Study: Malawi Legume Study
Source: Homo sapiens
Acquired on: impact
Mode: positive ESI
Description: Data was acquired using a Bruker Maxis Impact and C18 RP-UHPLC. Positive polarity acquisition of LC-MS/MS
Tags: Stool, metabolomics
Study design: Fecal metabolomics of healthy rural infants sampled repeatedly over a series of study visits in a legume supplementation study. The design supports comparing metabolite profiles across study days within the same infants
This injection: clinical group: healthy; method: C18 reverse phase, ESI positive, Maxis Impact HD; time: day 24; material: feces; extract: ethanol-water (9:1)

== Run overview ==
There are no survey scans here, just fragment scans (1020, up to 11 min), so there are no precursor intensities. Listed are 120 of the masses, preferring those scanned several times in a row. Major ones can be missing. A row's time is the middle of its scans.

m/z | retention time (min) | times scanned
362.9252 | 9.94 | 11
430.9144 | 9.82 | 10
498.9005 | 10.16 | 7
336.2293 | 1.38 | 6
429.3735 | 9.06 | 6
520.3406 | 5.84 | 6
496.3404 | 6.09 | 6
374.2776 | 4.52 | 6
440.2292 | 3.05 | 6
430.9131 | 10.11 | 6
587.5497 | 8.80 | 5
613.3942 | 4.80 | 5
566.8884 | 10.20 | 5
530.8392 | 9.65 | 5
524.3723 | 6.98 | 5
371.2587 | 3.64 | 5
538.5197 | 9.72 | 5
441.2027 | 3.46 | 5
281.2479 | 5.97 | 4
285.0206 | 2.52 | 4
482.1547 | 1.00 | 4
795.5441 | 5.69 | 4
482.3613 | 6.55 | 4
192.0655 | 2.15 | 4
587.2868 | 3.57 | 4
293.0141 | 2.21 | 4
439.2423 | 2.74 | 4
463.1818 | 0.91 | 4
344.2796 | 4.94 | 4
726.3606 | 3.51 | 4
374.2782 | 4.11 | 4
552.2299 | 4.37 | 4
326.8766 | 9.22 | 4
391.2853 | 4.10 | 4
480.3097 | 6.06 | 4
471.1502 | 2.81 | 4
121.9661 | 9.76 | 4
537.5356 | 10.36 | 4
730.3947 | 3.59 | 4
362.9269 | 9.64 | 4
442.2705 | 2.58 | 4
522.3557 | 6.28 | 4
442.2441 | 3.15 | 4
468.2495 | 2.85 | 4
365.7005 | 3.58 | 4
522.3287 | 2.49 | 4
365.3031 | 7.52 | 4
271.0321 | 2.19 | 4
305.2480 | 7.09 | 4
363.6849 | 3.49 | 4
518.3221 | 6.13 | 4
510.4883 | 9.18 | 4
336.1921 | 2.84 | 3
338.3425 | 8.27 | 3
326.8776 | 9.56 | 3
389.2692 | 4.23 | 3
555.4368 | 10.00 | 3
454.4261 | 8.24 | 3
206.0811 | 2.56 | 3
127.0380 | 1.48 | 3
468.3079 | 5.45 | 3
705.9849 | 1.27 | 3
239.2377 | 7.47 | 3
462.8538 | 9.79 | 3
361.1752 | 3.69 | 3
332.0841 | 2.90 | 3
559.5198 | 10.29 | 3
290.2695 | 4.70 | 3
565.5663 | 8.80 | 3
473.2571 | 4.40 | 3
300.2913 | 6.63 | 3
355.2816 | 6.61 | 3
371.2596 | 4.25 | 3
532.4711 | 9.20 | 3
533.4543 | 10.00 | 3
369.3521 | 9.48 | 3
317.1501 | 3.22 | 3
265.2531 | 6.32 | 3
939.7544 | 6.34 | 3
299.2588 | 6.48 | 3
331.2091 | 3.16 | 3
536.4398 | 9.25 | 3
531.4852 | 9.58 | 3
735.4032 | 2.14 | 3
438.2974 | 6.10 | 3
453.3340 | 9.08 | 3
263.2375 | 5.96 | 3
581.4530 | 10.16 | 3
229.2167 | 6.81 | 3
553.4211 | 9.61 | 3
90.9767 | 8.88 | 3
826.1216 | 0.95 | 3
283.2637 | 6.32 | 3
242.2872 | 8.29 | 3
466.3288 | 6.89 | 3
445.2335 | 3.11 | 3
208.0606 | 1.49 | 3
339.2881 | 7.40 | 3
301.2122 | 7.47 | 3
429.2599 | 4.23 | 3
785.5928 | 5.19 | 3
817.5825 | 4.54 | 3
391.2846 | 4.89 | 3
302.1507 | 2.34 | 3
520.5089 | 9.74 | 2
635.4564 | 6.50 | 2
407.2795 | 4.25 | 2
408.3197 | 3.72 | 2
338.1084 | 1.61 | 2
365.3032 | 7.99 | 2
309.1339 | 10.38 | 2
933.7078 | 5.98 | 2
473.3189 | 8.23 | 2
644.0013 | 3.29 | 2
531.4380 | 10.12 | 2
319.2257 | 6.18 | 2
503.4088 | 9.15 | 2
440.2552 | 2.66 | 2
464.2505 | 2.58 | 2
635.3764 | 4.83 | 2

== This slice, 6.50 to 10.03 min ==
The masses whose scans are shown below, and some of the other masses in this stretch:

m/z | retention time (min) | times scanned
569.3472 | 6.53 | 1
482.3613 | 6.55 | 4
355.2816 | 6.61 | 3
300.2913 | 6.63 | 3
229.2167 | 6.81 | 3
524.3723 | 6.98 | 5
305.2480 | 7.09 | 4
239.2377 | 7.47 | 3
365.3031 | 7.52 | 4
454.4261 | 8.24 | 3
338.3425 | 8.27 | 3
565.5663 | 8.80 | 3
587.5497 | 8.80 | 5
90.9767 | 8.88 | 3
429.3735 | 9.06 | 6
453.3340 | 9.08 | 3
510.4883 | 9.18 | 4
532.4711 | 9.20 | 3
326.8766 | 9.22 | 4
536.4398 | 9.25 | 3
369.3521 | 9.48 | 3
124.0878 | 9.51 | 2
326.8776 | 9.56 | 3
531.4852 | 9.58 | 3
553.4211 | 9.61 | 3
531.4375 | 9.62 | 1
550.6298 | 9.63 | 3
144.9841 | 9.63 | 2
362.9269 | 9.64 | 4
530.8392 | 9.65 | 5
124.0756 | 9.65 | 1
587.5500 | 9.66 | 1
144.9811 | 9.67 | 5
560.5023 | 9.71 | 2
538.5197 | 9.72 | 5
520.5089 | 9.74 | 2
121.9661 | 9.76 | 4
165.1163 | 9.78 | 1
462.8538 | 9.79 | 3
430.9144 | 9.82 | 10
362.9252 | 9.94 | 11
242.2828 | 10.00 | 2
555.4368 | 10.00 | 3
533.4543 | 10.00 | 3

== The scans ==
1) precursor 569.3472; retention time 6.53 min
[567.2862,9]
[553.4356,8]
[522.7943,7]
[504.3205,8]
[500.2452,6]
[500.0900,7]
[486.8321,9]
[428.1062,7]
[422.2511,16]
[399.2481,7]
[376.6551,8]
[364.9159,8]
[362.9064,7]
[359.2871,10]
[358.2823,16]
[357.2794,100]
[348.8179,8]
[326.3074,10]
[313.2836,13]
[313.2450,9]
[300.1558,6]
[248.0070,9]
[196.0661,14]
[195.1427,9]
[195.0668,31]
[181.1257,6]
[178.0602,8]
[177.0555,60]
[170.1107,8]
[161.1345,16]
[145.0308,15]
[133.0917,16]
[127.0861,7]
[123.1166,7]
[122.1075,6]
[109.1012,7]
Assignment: Ion formula probably C34H49O7+. A better scan would help confirm this.

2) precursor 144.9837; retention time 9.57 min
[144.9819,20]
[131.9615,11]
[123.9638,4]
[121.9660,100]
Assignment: Likely inorganic or metal-containing ion. Estimated probability 0.80.

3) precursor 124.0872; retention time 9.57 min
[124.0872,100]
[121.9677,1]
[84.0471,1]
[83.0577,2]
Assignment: Ion formula probably C6H10N3+.

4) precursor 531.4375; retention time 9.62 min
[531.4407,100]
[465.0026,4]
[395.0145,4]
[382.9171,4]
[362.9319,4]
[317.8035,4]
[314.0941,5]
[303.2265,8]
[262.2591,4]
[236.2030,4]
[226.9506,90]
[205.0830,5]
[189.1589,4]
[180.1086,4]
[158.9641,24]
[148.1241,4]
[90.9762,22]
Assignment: Ion formula probably C32H60NaO4+. This ion alone may not settle the call.

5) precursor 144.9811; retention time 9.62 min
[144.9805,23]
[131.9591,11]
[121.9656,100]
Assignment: Likely inorganic or metal-containing ion. Estimated probability 0.80.

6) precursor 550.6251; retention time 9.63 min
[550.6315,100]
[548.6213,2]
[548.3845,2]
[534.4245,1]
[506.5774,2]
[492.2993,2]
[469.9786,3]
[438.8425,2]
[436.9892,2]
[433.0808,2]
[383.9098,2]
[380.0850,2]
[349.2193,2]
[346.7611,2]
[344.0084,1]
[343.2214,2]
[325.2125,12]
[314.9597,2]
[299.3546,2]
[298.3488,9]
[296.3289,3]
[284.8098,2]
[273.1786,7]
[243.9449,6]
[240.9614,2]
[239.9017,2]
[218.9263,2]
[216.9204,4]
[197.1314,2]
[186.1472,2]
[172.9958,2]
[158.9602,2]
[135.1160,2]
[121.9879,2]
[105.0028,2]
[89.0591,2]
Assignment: Fragments with one fitting formula: 135.1160 C10H15+, 89.0591 C4H9O2+.

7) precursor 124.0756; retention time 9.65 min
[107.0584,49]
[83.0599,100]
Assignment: Ion formula probably C7H10NO+. A better scan would help confirm this.

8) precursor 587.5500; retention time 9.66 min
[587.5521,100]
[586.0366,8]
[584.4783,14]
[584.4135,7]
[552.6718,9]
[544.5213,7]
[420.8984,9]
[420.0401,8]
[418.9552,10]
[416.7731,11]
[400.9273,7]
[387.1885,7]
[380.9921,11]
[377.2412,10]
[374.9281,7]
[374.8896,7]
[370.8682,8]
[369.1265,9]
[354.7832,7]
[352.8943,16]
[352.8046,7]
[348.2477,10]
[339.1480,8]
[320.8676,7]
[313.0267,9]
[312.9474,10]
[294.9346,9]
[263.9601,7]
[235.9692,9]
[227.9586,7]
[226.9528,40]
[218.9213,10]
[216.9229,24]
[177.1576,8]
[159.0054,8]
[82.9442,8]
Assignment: Likely inorganic or metal-containing ion. Estimated probability 0.65.

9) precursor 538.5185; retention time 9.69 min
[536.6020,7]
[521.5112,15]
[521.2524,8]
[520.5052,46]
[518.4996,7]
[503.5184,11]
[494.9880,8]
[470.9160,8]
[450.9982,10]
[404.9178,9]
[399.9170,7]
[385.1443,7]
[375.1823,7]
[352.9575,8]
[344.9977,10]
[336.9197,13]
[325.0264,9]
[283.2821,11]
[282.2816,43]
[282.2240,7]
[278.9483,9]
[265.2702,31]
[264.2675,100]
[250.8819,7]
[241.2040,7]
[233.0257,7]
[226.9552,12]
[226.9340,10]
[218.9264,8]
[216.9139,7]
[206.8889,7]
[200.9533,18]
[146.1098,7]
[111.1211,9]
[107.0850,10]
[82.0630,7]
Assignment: Likely formula C34H67NO3 ([M+H]+, ion C34H68NO3+).

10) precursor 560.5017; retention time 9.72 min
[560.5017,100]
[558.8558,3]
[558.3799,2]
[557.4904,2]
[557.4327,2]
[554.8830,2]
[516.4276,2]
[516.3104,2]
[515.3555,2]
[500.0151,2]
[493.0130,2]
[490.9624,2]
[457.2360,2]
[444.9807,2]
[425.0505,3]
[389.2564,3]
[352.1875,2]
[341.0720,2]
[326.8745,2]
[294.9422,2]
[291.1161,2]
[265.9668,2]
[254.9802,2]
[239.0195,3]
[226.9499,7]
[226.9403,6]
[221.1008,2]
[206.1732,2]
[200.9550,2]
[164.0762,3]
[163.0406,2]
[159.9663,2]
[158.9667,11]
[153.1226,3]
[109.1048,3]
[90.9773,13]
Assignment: Elutes with scan 9, and the two masses fit one molecule, C34H67NO3, as [M+H]+ there and [M+Na]+ here. Without that clue: Ion formula probably C36H66NO3+. A better scan would help confirm this.

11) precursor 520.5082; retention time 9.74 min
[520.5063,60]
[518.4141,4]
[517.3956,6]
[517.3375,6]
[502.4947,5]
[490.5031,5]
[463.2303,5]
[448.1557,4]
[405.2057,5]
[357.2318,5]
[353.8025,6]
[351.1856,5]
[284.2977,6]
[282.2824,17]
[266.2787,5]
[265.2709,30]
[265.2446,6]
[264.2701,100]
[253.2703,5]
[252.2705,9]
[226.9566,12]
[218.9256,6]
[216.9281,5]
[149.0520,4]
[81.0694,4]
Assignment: Appears at about the same time as scan 9, and together they fit one molecule, C34H67NO3, as [M+H]+ there and [M+H-H2O]+ here. So this ion is probably C34H66NO2+.

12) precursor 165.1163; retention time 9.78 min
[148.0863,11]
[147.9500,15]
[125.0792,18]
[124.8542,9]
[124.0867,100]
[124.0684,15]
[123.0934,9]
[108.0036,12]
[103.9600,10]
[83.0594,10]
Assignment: Not annotated.

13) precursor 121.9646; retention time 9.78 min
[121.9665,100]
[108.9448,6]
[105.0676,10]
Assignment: Likely inorganic or metal-containing ion. A better scan would help confirm this. Estimated probability 0.77.

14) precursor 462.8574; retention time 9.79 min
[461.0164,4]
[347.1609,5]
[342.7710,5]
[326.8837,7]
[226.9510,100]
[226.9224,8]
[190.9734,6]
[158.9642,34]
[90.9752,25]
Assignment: Likely inorganic or metal-containing ion. Estimated probability 0.80.

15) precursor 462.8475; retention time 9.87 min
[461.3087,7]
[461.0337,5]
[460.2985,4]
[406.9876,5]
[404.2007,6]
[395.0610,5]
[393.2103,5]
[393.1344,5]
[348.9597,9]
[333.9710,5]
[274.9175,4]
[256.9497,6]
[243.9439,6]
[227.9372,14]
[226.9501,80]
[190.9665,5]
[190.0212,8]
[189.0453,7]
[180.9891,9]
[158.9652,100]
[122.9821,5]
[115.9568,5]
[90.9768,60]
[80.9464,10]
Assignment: Likely inorganic or metal-containing ion. A better scan would help confirm this. Estimated probability 0.63.

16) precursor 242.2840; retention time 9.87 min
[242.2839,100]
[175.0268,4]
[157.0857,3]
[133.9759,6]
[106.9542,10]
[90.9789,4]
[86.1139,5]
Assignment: Ion formula probably C16H36N+.

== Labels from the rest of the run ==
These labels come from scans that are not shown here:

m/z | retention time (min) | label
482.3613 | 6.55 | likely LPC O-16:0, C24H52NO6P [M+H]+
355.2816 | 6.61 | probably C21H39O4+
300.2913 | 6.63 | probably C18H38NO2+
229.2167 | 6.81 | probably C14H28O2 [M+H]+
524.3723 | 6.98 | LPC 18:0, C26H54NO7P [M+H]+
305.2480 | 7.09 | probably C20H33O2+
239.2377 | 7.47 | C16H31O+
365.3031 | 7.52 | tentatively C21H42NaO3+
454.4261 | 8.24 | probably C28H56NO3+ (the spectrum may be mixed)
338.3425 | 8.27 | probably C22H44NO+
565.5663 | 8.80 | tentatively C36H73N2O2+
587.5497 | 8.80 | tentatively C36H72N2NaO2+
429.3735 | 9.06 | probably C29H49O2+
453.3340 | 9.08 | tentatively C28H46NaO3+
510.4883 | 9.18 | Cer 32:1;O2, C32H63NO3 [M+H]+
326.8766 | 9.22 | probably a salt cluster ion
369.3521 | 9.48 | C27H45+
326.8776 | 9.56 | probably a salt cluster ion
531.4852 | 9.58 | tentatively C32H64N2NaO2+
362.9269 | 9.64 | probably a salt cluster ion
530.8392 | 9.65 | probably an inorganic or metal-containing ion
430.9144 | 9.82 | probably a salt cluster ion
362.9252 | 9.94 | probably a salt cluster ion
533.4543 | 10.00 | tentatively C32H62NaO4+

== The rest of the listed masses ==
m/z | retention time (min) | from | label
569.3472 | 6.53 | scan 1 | tentatively C34H49O7+
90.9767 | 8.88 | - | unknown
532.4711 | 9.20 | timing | probably [M+Na]+ of the molecule that gives 510.4883 (Cer 32:1;O2)
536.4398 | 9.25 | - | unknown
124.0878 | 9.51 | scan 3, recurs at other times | tentatively C6H10N3+ (perhaps background, or a peak's tail)
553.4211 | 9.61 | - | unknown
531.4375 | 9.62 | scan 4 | tentatively C32H60NaO4+
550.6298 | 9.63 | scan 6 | unknown
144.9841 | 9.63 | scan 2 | probably an inorganic or metal-containing ion
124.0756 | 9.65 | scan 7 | tentatively C7H10NO+
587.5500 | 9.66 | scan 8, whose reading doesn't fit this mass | unknown
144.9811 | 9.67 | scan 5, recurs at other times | probably an inorganic or metal-containing ion (perhaps background, or a peak's tail)
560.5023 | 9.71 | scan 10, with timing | tentatively C36H66NO3+, though it may just be [M+Na]+ of the molecule that gives 538.5197 (C34H67NO3)
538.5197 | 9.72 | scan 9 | probably C34H67NO3 [M+H]+
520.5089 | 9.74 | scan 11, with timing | probably [M+H-H2O]+ of the molecule that gives 538.5197 (C34H67NO3)
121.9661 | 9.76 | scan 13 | probably an inorganic or metal-containing ion
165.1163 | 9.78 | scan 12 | unknown
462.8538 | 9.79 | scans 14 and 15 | probably an inorganic or metal-containing ion
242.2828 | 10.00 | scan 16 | tentatively C16H36N+
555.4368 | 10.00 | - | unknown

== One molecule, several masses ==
- At 9.18 min, 2 masses probably come from one molecule, Cer 32:1;O2 (C32H63NO3): 510.4883 [M+H]+ and 532.4711 [M+Na]+.
- At 9.72 min, 2 masses probably come from one molecule, C34H67NO3: 538.5197 [M+H]+ and 520.5089 [M+H-H2O]+.